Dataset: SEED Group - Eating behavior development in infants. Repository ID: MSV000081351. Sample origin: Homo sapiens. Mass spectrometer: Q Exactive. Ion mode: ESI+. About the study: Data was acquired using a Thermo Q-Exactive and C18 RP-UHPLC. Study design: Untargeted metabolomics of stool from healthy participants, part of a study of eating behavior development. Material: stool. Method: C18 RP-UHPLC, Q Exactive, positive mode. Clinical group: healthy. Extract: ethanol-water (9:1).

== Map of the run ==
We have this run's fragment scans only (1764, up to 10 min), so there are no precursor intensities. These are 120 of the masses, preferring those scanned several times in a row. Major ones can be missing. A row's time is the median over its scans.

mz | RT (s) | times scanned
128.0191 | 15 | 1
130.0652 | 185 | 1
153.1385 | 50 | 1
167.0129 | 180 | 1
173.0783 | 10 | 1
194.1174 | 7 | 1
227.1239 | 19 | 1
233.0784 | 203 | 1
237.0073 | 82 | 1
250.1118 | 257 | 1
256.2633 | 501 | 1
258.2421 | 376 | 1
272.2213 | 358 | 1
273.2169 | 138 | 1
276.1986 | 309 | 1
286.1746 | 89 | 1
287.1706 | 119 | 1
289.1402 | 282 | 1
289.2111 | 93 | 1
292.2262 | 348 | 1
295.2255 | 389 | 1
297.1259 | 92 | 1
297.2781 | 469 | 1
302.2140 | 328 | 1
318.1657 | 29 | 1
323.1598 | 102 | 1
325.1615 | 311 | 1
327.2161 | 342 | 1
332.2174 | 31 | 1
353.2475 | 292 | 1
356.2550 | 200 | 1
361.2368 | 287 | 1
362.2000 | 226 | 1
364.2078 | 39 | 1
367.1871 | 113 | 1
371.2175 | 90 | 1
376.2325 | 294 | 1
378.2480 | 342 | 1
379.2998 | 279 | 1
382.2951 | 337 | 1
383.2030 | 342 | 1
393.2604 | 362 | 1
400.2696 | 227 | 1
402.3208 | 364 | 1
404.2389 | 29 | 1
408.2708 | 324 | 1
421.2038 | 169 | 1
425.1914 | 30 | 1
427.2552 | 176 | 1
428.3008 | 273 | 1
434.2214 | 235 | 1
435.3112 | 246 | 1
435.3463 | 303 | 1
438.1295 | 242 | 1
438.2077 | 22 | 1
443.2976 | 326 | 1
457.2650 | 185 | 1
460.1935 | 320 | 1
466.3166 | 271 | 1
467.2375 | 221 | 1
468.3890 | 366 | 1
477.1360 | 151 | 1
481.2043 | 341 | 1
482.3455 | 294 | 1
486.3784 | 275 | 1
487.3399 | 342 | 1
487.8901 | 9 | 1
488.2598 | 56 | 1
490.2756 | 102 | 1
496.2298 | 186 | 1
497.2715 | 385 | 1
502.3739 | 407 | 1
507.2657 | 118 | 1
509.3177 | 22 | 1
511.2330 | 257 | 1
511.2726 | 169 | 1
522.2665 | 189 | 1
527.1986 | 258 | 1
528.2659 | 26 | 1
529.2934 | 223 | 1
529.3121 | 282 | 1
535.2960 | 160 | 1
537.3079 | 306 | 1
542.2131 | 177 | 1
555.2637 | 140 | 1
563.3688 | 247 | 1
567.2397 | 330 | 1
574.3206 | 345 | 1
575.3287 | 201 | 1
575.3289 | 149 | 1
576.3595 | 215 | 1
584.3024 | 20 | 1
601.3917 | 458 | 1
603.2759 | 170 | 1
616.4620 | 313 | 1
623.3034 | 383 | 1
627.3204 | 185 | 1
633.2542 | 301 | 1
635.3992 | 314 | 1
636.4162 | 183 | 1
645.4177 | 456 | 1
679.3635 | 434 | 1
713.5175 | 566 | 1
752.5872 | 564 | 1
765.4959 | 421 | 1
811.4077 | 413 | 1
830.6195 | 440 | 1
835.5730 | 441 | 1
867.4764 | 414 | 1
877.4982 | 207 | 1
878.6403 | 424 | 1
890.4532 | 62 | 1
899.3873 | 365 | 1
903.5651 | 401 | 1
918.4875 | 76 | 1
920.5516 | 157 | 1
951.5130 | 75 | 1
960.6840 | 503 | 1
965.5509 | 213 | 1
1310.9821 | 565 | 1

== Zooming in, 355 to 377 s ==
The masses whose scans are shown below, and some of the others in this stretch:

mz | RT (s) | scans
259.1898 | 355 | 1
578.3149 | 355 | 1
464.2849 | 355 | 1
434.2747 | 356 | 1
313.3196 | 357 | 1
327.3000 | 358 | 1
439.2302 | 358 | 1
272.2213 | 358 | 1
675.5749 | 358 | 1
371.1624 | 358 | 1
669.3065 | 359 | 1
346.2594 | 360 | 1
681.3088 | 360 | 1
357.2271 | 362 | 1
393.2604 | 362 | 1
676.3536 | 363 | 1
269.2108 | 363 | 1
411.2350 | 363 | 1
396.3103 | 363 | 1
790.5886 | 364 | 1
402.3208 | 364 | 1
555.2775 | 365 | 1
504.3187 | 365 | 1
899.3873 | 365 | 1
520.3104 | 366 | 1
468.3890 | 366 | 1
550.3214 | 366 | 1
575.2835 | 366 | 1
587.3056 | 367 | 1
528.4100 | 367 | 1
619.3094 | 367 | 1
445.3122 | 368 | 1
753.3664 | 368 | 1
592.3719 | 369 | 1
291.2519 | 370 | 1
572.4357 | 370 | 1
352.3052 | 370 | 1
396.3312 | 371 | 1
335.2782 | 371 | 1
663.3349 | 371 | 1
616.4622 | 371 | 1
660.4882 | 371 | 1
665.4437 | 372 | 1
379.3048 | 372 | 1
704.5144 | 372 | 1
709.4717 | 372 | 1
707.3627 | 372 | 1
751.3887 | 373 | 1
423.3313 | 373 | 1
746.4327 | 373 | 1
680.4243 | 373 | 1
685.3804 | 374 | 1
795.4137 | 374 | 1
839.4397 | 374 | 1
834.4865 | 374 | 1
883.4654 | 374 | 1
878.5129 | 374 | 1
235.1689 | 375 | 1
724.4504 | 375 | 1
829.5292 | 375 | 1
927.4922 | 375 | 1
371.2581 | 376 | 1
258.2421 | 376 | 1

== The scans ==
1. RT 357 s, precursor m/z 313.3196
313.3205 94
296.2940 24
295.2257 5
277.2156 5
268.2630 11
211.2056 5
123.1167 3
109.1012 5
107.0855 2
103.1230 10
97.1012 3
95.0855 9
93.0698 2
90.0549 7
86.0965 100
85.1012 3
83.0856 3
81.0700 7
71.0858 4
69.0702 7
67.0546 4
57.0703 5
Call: C19H40N2O, [M+H]+: CCCCCCCCCCCCCC(=O)NCCCCCN or an isomer (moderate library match). Chain, branch and double-bond positions are not determined.
Annotated peaks: 57.0703 = C4H9+ | 69.0702 = C5H9+ | 71.0858 = C5H11+ | 81.0700 = C6H9+ | 85.1012 = C6H13+ | 86.0965 = C5H12N+ | 95.0855 = C7H11+ | 103.1230 = C5H15N2+ | 109.1012 = C8H13+ | 211.2056 = C14H27O+ | 296.2940 = C19H38NO+ (loss of NH3) | 313.3205 = precursor

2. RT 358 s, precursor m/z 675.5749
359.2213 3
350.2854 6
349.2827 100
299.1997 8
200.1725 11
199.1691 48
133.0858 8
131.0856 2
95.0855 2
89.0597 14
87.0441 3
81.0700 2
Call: Ion C38H76N4NaO4+, likely [2M+Na]+ of C19H38N2O2; structure open. Another ion of the same compound would help confirm this.
Annotated peaks: 199.1691 = C12H23O2+

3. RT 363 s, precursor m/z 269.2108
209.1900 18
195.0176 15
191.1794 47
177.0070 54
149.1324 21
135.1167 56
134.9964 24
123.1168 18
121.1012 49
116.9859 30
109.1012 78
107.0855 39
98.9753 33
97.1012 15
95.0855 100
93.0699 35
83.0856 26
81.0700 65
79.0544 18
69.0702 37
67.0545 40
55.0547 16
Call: Composition C16H29O3+; not identified further.
Annotated peaks: 55.0547 = C4H7+ | 67.0545 = C5H7+ | 69.0702 = C5H9+ | 79.0544 = C6H7+ | 81.0700 = C6H9+ | 83.0856 = C6H11+ | 93.0699 = C7H9+ | 95.0855 = C7H11+ | 97.1012 = C7H13+ | 107.0855 = C8H11+ | 109.1012 = C8H13+ | 121.1012 = C9H13+ | 123.1168 = C9H15+ | 135.1167 = C10H15+ | 149.1324 = C11H17+ | 191.1794 = C14H23+ (loss of C2H6O3) | 209.1900 = C14H25O+ (loss of C2H4O2)

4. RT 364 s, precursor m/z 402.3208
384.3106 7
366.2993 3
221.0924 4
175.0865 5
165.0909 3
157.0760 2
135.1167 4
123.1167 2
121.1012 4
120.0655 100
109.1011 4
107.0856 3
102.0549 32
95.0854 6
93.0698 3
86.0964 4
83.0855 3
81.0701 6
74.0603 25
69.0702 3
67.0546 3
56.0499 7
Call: Ion C22H44NO5+, likely [M+H]+ of C22H43NO5; structure open. Class: Carboxylic acids and derivatives.
Ranked candidates for C22H43NO5 [M+H]+: CCCCCCC(O)CCCCCCCCCCC(=O)NC(C(=O)O)C(C)O (in silico), p=17% | CCCCCCC(O)CCCCCCCCCCC(=O)NC(CCO)C(=O)O (in silico), p=3% | not listed, p=80%
Annotated peaks: 56.0499 = C3H6N+ | 74.0603 = C3H8NO+ | 81.0701 = C6H9+ | 95.0854 = C7H11+ | 102.0549 = C4H8NO2+ | 120.0655 = C4H10NO3+ | 121.1012 = C9H13+ | 384.3106 = C22H42NO4+ (loss of H2O)

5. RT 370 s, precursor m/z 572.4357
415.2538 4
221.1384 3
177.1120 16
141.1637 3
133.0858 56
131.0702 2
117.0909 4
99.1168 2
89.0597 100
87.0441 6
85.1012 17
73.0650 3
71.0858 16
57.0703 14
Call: Tentatively CCCCCCCCCCOCCOCCOCCOCCOCCOCCOCCOCCOCCO or a related isomer (C28H58O10, [M+NH4]+). Class: Organooxygen compounds.
Annotated peaks: 57.0703 = C4H9+ | 71.0858 = C5H11+ | 85.1012 = C6H13+ | 87.0441 = C4H7O2+ | 89.0597 = C4H9O2+ | 133.0858 = C6H13O3+ | 177.1120 = C8H17O4+ | 415.2538 = C18H39O10+

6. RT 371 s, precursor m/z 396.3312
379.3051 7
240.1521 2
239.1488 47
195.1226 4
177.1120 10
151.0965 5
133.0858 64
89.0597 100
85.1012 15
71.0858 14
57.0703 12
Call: Tentatively 2-[2-[2-[2-(2-decoxyethoxy)ethoxy]ethoxy]ethoxy]ethanol, CCCCCCCCCCOCCOCCOCCOCCOCCO or a related isomer (C20H42O6, [M+NH4]+).
Annotated peaks: 57.0703 = C4H9+ | 71.0858 = C5H11+ | 85.1012 = C6H13+ | 89.0597 = C4H9O2+ | 133.0858 = C6H13O3+ | 151.0965 = C6H15O4+ | 177.1120 = C8H17O4+ | 195.1226 = C8H19O5+ | 239.1488 = C10H23O6+ | 379.3051 = C20H43O6+ (loss of NH3)

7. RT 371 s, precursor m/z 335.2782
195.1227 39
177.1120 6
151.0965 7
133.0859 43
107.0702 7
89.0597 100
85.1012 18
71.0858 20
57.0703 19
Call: Tentatively 2-[2-[2-(2-decoxyethoxy)ethoxy]ethoxy]ethanol, CCCCCCCCCCOCCOCCOCCOCCO or a related isomer (C18H38O5, [M+H]+).
Annotated peaks: 57.0703 = C4H9+ | 71.0858 = C5H11+ | 85.1012 = C6H13+ | 107.0702 = C4H11O3+ | 151.0965 = C6H15O4+ | 195.1227 = C8H19O5+

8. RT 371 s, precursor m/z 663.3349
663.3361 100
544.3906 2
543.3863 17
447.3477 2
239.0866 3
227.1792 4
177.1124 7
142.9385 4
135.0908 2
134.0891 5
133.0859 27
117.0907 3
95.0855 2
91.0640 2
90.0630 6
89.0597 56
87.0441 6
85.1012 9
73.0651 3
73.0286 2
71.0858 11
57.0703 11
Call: Small ions: 89.0597 C4H9O2+, 87.0441 C4H7O2+, 85.1012 C6H13+, 73.0651 C4H9O+, 71.0858 C5H11+, 57.0703 C4H9+. Commonly read as 89.0597 (polyethylene glycol unit), though other structures fit.

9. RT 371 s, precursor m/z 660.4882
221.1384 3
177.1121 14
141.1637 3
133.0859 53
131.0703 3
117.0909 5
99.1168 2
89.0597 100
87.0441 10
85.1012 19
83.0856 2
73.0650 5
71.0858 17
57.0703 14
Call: Tentatively CCCCCCCCCCOCCOCCOCCOCCOCCOCCOCCOCCOCCOCCOCCO or a related isomer (C32H66O12, [M+NH4]+).
Annotated peaks: 57.0703 = C4H9+ | 71.0858 = C5H11+ | 73.0650 = C4H9O+ | 85.1012 = C6H13+ | 87.0441 = C4H7O2+ | 89.0597 = C4H9O2+ | 117.0909 = C6H13O2+ | 133.0859 = C6H13O3+ | 177.1121 = C8H17O4+

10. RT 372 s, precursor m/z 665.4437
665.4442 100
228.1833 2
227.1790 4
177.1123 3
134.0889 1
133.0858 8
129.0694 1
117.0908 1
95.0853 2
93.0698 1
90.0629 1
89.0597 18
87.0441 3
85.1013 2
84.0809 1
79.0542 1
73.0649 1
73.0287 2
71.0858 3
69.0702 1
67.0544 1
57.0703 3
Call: Appears at about the same time as scan 9, and the two masses fit one molecule, C32H66O12, as [M+NH4]+ there and [M+Na]+ here. Tentatively CCCCCCCCCCOCCOCCOCCOCCOCCOCCOCCOCCOCCOCCOCCO or a related isomer (C32H66O12, [M+Na]+). Another ion of the same compound would help confirm this.
Annotated peaks: 57.0703 = C4H9+ | 67.0544 = C5H7+ | 69.0702 = C5H9+ | 71.0858 = C5H11+ | 73.0287 = C3H5O2+ | 73.0649 = C4H9O+ | 79.0542 = C6H7+ | 85.1013 = C6H13+ | 87.0441 = C4H7O2+ | 89.0597 = C4H9O2+ | 93.0698 = C7H9+ | 95.0853 = C7H11+ | 117.0908 = C6H13O2+ | 129.0694 = C10H9+ | 133.0858 = C6H13O3+ | 177.1123 = C8H17O4+ | 227.1790 = C17H23+ | 665.4442 = precursor

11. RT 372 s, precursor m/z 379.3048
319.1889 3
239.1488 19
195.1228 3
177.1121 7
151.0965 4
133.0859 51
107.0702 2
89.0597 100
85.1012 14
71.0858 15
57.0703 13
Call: Appears at about the same time as scan 6, and together they fit one molecule, C20H42O6, as [M+NH4]+ there and [M+H]+ here. Tentatively 2-[2-[2-[2-(2-decoxyethoxy)ethoxy]ethoxy]ethoxy]ethanol, CCCCCCCCCCOCCOCCOCCOCCOCCO or a related isomer (C20H42O6, [M+H]+).
Annotated peaks: 57.0703 = C4H9+ | 71.0858 = C5H11+ | 85.1012 = C6H13+ | 89.0597 = C4H9O2+ | 133.0859 = C6H13O3+ | 151.0965 = C6H15O4+ | 177.1121 = C8H17O4+ | 239.1488 = C10H23O6+

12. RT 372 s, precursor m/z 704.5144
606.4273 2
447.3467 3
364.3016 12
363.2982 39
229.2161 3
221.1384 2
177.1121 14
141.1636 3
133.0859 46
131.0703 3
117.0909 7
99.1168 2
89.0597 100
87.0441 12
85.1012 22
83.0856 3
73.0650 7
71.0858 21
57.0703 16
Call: Composition C34H74NO13+; not identified further. Class: Organooxygen compounds.
Annotated peaks: 57.0703 = C4H9+ | 71.0858 = C5H11+ | 73.0650 = C4H9O+ | 85.1012 = C6H13+ | 87.0441 = C4H7O2+ | 89.0597 = C4H9O2+ | 117.0909 = C6H13O2+ | 133.0859 = C6H13O3+ | 177.1121 = C8H17O4+

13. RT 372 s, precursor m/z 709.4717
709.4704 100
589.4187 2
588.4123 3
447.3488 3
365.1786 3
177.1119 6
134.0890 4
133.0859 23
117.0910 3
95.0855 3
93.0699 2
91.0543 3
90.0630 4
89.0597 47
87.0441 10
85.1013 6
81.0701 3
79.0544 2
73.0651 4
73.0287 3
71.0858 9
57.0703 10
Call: Ion C34H70NaO13+, likely [M+Na]+ of C34H70O13; structure open. Another ion of the same compound would help confirm this.
Annotated peaks: 57.0703 = C4H9+ | 71.0858 = C5H11+ | 73.0287 = C3H5O2+ | 73.0651 = C4H9O+ | 79.0544 = C6H7+ | 81.0701 = C6H9+ | 85.1013 = C6H13+ | 87.0441 = C4H7O2+ | 89.0597 = C4H9O2+ | 91.0543 = C7H7+ | 93.0699 = C7H9+ | 95.0855 = C7H11+ | 117.0910 = C6H13O2+ | 133.0859 = C6H13O3+ | 177.1119 = C8H17O4+ | 709.4704 = precursor

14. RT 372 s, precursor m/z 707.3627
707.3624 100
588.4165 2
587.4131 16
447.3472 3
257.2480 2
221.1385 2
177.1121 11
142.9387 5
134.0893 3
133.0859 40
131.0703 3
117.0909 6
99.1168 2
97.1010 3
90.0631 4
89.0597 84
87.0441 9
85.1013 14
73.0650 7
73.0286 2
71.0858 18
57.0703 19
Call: Tentative formulas, best first: C37H55O13+ 0.49. Small ions: 89.0597 C4H9O2+, 87.0441 C4H7O2+, 85.1013 C6H13+, 73.0650 C4H9O+, 71.0858 C5H11+, 57.0703 C4H9+. Commonly read as 89.0597 (polyethylene glycol unit), though other structures fit.

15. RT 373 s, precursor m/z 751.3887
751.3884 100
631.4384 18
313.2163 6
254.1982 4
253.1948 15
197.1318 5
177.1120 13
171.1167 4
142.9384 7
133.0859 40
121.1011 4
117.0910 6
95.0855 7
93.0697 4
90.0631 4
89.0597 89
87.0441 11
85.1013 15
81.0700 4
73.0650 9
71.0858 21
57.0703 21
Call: Tentative formulas, best first: C39H59O14+ 0.55. The first would be C39H58O14 as [M+H]+. Under C39H59O14+: fragments: 313.2163 C21H29O2+, 253.1948 C19H25+, 197.1318 C15H17+, 177.1120 C8H17O4+, 171.1167 C13H15+, 133.0859 C6H13O3+, 121.1011 C9H13+, 117.0910 C6H13O2+, 95.0855 C7H11+, 93.0697 C7H9+, 89.0597 C4H9O2+, 87.0441 C4H7O2+, 85.1013 C6H13+, 81.0700 C6H9+, 73.0650 C4H9O+, 71.0858 C5H11+, 57.0703 C4H9+.

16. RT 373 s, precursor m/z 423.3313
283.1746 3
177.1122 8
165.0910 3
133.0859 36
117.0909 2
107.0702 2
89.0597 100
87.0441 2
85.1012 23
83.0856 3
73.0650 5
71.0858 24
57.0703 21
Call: Tentatively CCCCCCCCCCOCCOCCOCCOCCOCCOCCO or a related isomer (C22H46O7, [M+H]+).
Annotated peaks: 57.0703 = C4H9+ | 71.0858 = C5H11+ | 73.0650 = C4H9O+ | 85.1012 = C6H13+ | 89.0597 = C4H9O2+ | 133.0859 = C6H13O3+ | 177.1122 = C8H17O4+

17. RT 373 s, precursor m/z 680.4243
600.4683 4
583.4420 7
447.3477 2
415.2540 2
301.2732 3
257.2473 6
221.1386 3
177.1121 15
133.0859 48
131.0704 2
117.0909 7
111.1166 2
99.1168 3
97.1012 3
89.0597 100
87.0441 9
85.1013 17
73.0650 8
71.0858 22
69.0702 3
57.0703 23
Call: Tentatively CCCCCCCCCCCCOCCOCCOCCOCCOCCOCCOCCOCCOCCOS(=O)(=O)O or a related isomer (C30H62O13S, [M+NH4]+).
Annotated peaks: 57.0703 = C4H9+ | 71.0858 = C5H11+ | 73.0650 = C4H9O+ | 85.1013 = C6H13+ | 87.0441 = C4H7O2+ | 89.0597 = C4H9O2+ | 117.0909 = C6H13O2+ | 133.0859 = C6H13O3+ | 177.1121 = C8H17O4+ | 257.2473 = C16H33O2+ | 583.4420 = C30H63O10+ (loss of H3NO3S)

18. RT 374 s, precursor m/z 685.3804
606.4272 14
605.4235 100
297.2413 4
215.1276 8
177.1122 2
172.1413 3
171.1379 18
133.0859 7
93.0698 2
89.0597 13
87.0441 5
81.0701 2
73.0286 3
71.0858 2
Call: Elutes with scan 17, and the two masses fit one molecule, C30H62O13S, as [M+NH4]+ there and [M+Na]+ here. So this ion is probably C30H62NaO13S+.
Ranked candidates for C30H62O13S [M+Na]+: CCCCCCCCCCCCOCCOCCOCCOCCOCCOCCOCCOCCOCCOS(=O)(=O)O, p=48% | not listed, p=52%
Annotated peaks: 87.0441 = C4H7O2+ | 89.0597 = C4H9O2+ | 133.0859 = C6H13O3+ | 171.1379 = C10H19O2+ | 215.1276 = C11H19O4+ | 605.4235 = C30H62NaO10+ (loss of SO3)

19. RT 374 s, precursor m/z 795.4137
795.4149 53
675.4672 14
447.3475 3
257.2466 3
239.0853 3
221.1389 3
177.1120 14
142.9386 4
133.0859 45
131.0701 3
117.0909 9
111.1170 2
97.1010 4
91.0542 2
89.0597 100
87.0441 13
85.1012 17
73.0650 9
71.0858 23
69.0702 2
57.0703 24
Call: Small ions: 89.0597 C4H9O2+, 87.0441 C4H7O2+, 85.1012 C6H13+, 73.0650 C4H9O+, 71.0858 C5H11+, 57.0703 C4H9+. Commonly read as 89.0597 (polyethylene glycol unit), though other structures fit.

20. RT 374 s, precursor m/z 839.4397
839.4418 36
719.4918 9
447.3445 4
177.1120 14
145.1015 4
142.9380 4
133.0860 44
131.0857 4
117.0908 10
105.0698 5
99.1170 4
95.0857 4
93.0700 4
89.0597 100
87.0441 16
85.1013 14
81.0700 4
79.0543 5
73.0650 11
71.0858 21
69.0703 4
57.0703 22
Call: Small ions: 133.0860 C6H13O3+, 105.0698 C8H9+, 89.0597 C4H9O2+, 87.0441 C4H7O2+, 85.1013 C6H13+, 79.0543 C6H7+, 73.0650 C4H9O+, 71.0858 C5H11+, 57.0703 C4H9+. Commonly read as 133.0860 (polyethylene glycol unit), 89.0597 (polyethylene glycol unit), though other structures fit.

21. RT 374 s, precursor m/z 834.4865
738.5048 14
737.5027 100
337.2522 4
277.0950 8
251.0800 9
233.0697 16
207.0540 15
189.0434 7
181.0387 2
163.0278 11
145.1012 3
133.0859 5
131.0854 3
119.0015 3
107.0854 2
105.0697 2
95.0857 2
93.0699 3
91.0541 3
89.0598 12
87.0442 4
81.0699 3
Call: Small ions: 133.0859 C6H13O3+, 89.0598 C4H9O2+.

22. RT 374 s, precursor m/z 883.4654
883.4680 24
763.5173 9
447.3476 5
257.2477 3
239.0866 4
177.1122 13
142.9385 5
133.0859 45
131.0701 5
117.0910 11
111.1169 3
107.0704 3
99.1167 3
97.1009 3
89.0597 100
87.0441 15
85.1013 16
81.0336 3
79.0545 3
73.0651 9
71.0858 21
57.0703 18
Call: Small ions: 133.0859 C6H13O3+, 117.0910 C6H13O2+, 89.0597 C4H9O2+, 87.0441 C4H7O2+, 85.1013 C6H13+, 73.0651 C4H9O+, 71.0858 C5H11+, 57.0703 C4H9+. Commonly read as 133.0859 (polyethylene glycol unit), 89.0597 (polyethylene glycol unit), though other structures fit.

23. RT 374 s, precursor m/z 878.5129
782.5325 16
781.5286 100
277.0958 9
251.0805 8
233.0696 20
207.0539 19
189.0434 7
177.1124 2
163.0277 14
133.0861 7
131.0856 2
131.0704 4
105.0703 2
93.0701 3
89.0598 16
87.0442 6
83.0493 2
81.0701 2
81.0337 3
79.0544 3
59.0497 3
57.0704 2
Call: Small ions: 133.0861 C6H13O3+, 89.0598 C4H9O2+, 87.0442 C4H7O2+. Commonly read as 89.0598 (polyethylene glycol unit), though other structures fit.

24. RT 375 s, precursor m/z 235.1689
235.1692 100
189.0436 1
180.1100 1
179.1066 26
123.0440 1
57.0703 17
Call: Likely 3,5-Ditert-butyl-4-hydroxybenzaldehyde, CC(C)(C)c1cc(C=O)cc(C(C)(C)C)c1O (C15H22O2, [M+H]+).
Ranked candidates for C15H22O2 [M+H]+: 3,5-Ditert-butyl-4-hydroxybenzaldehyde, CC(C)(C)c1cc(C=O)cc(C(C)(C)C)c1O, p=88% | 3,5-Di-tert-butylsalicylaldehyde, CC(C)(C)c1cc(C=O)c(O)c(C(C)(C)C)c1, p=6% | not listed, p=6%
Annotated peaks: 57.0703 = C4H9+ from *C(C)(C)C | 123.0440 = C7H7O2+ | 179.1066 = C11H15O2+ from *c1cc(C=O)cc(C(C)(C)C)c1O | 235.1692 = precursor

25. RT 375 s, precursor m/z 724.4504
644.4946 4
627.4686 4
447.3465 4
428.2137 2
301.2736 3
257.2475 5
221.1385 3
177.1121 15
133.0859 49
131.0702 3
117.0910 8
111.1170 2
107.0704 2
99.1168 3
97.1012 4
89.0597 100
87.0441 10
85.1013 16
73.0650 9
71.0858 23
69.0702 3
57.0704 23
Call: Tentatively CCCCCCCCCCCCOCCOCCOCCOCCOCCOCCOCCOCCOCCOCCOS(=O)(=O)O or a related isomer (C32H66O14S, [M+NH4]+).
Annotated peaks: 57.0704 = C4H9+ | 71.0858 = C5H11+ | 73.0650 = C4H9O+ | 85.1013 = C6H13+ | 87.0441 = C4H7O2+ | 89.0597 = C4H9O2+ | 117.0910 = C6H13O2+ | 133.0859 = C6H13O3+ | 177.1121 = C8H17O4+ | 257.2475 = C16H33O2+ | 627.4686 = C32H67O11+ (loss of H3NO3S)

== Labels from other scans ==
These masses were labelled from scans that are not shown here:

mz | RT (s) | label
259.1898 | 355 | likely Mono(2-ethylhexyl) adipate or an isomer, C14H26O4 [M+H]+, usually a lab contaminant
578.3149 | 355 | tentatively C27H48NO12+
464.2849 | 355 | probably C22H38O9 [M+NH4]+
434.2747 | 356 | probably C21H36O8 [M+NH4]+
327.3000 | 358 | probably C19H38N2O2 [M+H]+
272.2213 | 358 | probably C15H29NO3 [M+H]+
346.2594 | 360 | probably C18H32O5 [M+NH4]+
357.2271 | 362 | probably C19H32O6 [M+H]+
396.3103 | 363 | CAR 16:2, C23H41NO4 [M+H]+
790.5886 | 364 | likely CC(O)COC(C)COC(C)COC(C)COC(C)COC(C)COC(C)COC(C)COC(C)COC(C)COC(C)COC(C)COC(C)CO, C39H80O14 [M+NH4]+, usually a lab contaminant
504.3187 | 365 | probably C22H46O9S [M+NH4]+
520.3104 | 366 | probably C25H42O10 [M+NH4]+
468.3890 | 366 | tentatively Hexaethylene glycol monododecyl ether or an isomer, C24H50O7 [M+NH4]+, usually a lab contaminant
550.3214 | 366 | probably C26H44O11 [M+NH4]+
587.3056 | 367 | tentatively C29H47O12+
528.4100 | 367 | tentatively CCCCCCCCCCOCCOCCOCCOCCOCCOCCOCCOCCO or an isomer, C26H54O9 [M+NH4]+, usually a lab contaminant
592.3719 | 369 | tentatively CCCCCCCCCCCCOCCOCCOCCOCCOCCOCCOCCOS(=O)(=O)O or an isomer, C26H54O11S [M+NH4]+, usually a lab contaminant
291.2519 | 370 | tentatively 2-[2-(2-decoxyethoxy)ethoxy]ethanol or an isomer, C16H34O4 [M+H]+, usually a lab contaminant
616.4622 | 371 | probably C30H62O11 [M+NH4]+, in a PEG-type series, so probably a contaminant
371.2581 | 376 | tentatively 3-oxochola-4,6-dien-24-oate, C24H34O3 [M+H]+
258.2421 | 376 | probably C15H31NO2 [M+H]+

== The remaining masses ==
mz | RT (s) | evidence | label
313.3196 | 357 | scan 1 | tentatively CCCCCCCCCCCCCC(=O)NCCCCCN or an isomer, C19H40N2O [M+H]+
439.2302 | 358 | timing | probably [M+Na]+ of the molecule that gives 434.2747 (C21H36O8)
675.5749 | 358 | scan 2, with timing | probably [2M+Na]+ of the molecule that gives 327.3000 (C19H38N2O2)
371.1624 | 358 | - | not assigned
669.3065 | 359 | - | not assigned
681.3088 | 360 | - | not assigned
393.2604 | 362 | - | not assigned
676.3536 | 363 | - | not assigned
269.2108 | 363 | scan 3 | C16H29O3+
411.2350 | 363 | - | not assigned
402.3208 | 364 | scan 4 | probably C22H43NO5 [M+H]+
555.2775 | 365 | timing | probably [M+Na]+ of the molecule that gives 550.3214 (C26H44O11)
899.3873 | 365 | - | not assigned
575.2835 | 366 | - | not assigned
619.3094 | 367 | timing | probably [M+2Na-H]+ of the molecule that gives 592.3719 (tentatively CCCCCCCCCCCCOCCOCCOCCOCCOCCOCCOCCOS(=O)(=O)O or an isomer), usually a lab contaminant
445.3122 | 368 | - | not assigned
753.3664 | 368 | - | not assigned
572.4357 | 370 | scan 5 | tentatively CCCCCCCCCCOCCOCCOCCOCCOCCOCCOCCOCCOCCO or an isomer, C28H58O10 [M+NH4]+, usually a lab contaminant
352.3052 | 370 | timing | probably [M+NH4]+ of the molecule that gives 335.2782 (C18H38O5), usually a lab contaminant
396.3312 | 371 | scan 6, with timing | probably [M+NH4]+ of the molecule that gives 379.3048 (C20H42O6), usually a lab contaminant
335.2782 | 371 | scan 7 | tentatively 2-[2-[2-(2-decoxyethoxy)ethoxy]ethoxy]ethanol or an isomer, C18H38O5 [M+H]+, usually a lab contaminant
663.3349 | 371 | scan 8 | not assigned
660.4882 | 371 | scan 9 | tentatively CCCCCCCCCCOCCOCCOCCOCCOCCOCCOCCOCCOCCOCCOCCO or an isomer, C32H66O12 [M+NH4]+, usually a lab contaminant
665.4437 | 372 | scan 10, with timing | probably [M+Na]+ of the molecule that gives 660.4882 (tentatively CCCCCCCCCCOCCOCCOCCOCCOCCOCCOCCOCCOCCOCCOCCO or an isomer), usually a lab contaminant
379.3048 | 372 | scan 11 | tentatively 2-[2-[2-[2-(2-decoxyethoxy)ethoxy]ethoxy]ethoxy]ethanol or an isomer, C20H42O6 [M+H]+, usually a lab contaminant
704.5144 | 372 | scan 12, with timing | probably [M+NH4]+ of the molecule that gives 709.4717 (C34H70O13)
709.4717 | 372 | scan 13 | probably C34H70O13 [M+Na]+
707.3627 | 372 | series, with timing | probably [M+2Na-H]+ of the molecule that gives 680.4243 (C30H62O13S), usually a lab contaminant
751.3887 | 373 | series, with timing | probably [M+2Na-H]+ of the molecule that gives 724.4504 (C32H66O14S), usually a lab contaminant
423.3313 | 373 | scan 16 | tentatively CCCCCCCCCCOCCOCCOCCOCCOCCOCCO or an isomer, C22H46O7 [M+H]+, usually a lab contaminant
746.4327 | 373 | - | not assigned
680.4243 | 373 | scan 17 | tentatively CCCCCCCCCCCCOCCOCCOCCOCCOCCOCCOCCOCCOCCOS(=O)(=O)O or an isomer, C30H62O13S [M+NH4]+, usually a lab contaminant
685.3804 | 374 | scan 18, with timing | probably [M+Na]+ of the molecule that gives 680.4243 (C30H62O13S), usually a lab contaminant
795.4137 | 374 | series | probably a PEG-type polymer or detergent, one of a series with steps of C2H4O
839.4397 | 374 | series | probably a PEG-type polymer or detergent, one of a series with steps of C2H4O
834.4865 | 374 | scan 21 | not assigned
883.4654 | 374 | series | probably a PEG-type polymer or detergent, one of a series with steps of C2H4O
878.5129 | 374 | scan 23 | not assigned
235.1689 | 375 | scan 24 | likely 3,5-Ditert-butyl-4-hydroxybenzaldehyde, C15H22O2 [M+H]+, usually a lab contaminant
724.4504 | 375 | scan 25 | tentatively CCCCCCCCCCCCOCCOCCOCCOCCOCCOCCOCCOCCOCCOCCOS(=O)(=O)O or an isomer, C32H66O14S [M+NH4]+, usually a lab contaminant
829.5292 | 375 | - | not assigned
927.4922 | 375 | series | probably a PEG-type polymer or detergent, one of a series with steps of C2H4O

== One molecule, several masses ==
- At 356 s, 2 masses probably come from one molecule, C21H36O8: 434.2747 [M+NH4]+ and 439.2302 [M+Na]+.
- At 358 s, 2 masses probably come from one molecule, C19H38N2O2: 327.3000 [M+H]+ and 675.5749 [2M+Na]+.
- At 366 s, 2 masses probably come from one molecule, C26H44O11: 550.3214 [M+NH4]+ and 555.2775 [M+Na]+.
- At 369 s, 2 masses probably come from one molecule, tentatively CCCCCCCCCCCCOCCOCCOCCOCCOCCOCCOCCOS(=O)(=O)O or an isomer (C26H54O11S), usually a lab contaminant: 592.3719 [M+NH4]+ and 619.3094 [M+2Na-H]+.
- At 371 s, 2 masses probably come from one molecule, tentatively 2-[2-[2-(2-decoxyethoxy)ethoxy]ethoxy]ethanol or an isomer (C18H38O5), usually a lab contaminant: 335.2782 [M+H]+ and 352.3052 [M+NH4]+.
- At 371 s, 2 masses probably come from one molecule, tentatively CCCCCCCCCCOCCOCCOCCOCCOCCOCCOCCOCCOCCOCCOCCO or an isomer (C32H66O12), usually a lab contaminant: 660.4882 [M+NH4]+ and 665.4437 [M+Na]+.
- At 372 s, 2 masses probably come from one molecule, tentatively 2-[2-[2-[2-(2-decoxyethoxy)ethoxy]ethoxy]ethoxy]ethanol or an isomer (C20H42O6), usually a lab contaminant: 379.3048 [M+H]+ and 396.3312 [M+NH4]+.
- At 372 s, 2 masses probably come from one molecule, C34H70O13: 709.4717 [M+Na]+ and 704.5144 [M+NH4]+.
- At 373 s, 3 masses probably come from one molecule, tentatively CCCCCCCCCCCCOCCOCCOCCOCCOCCOCCOCCOCCOCCOS(=O)(=O)O or an isomer (C30H62O13S), usually a lab contaminant: 680.4243 [M+NH4]+, 685.3804 [M+Na]+ and 707.3627 [M+2Na-H]+.
- At 375 s, 2 masses probably come from one molecule, tentatively CCCCCCCCCCCCOCCOCCOCCOCCOCCOCCOCCOCCOCCOCCOS(=O)(=O)O or an isomer (C32H66O14S), usually a lab contaminant: 724.4504 [M+NH4]+ and 751.3887 [M+2Na-H]+.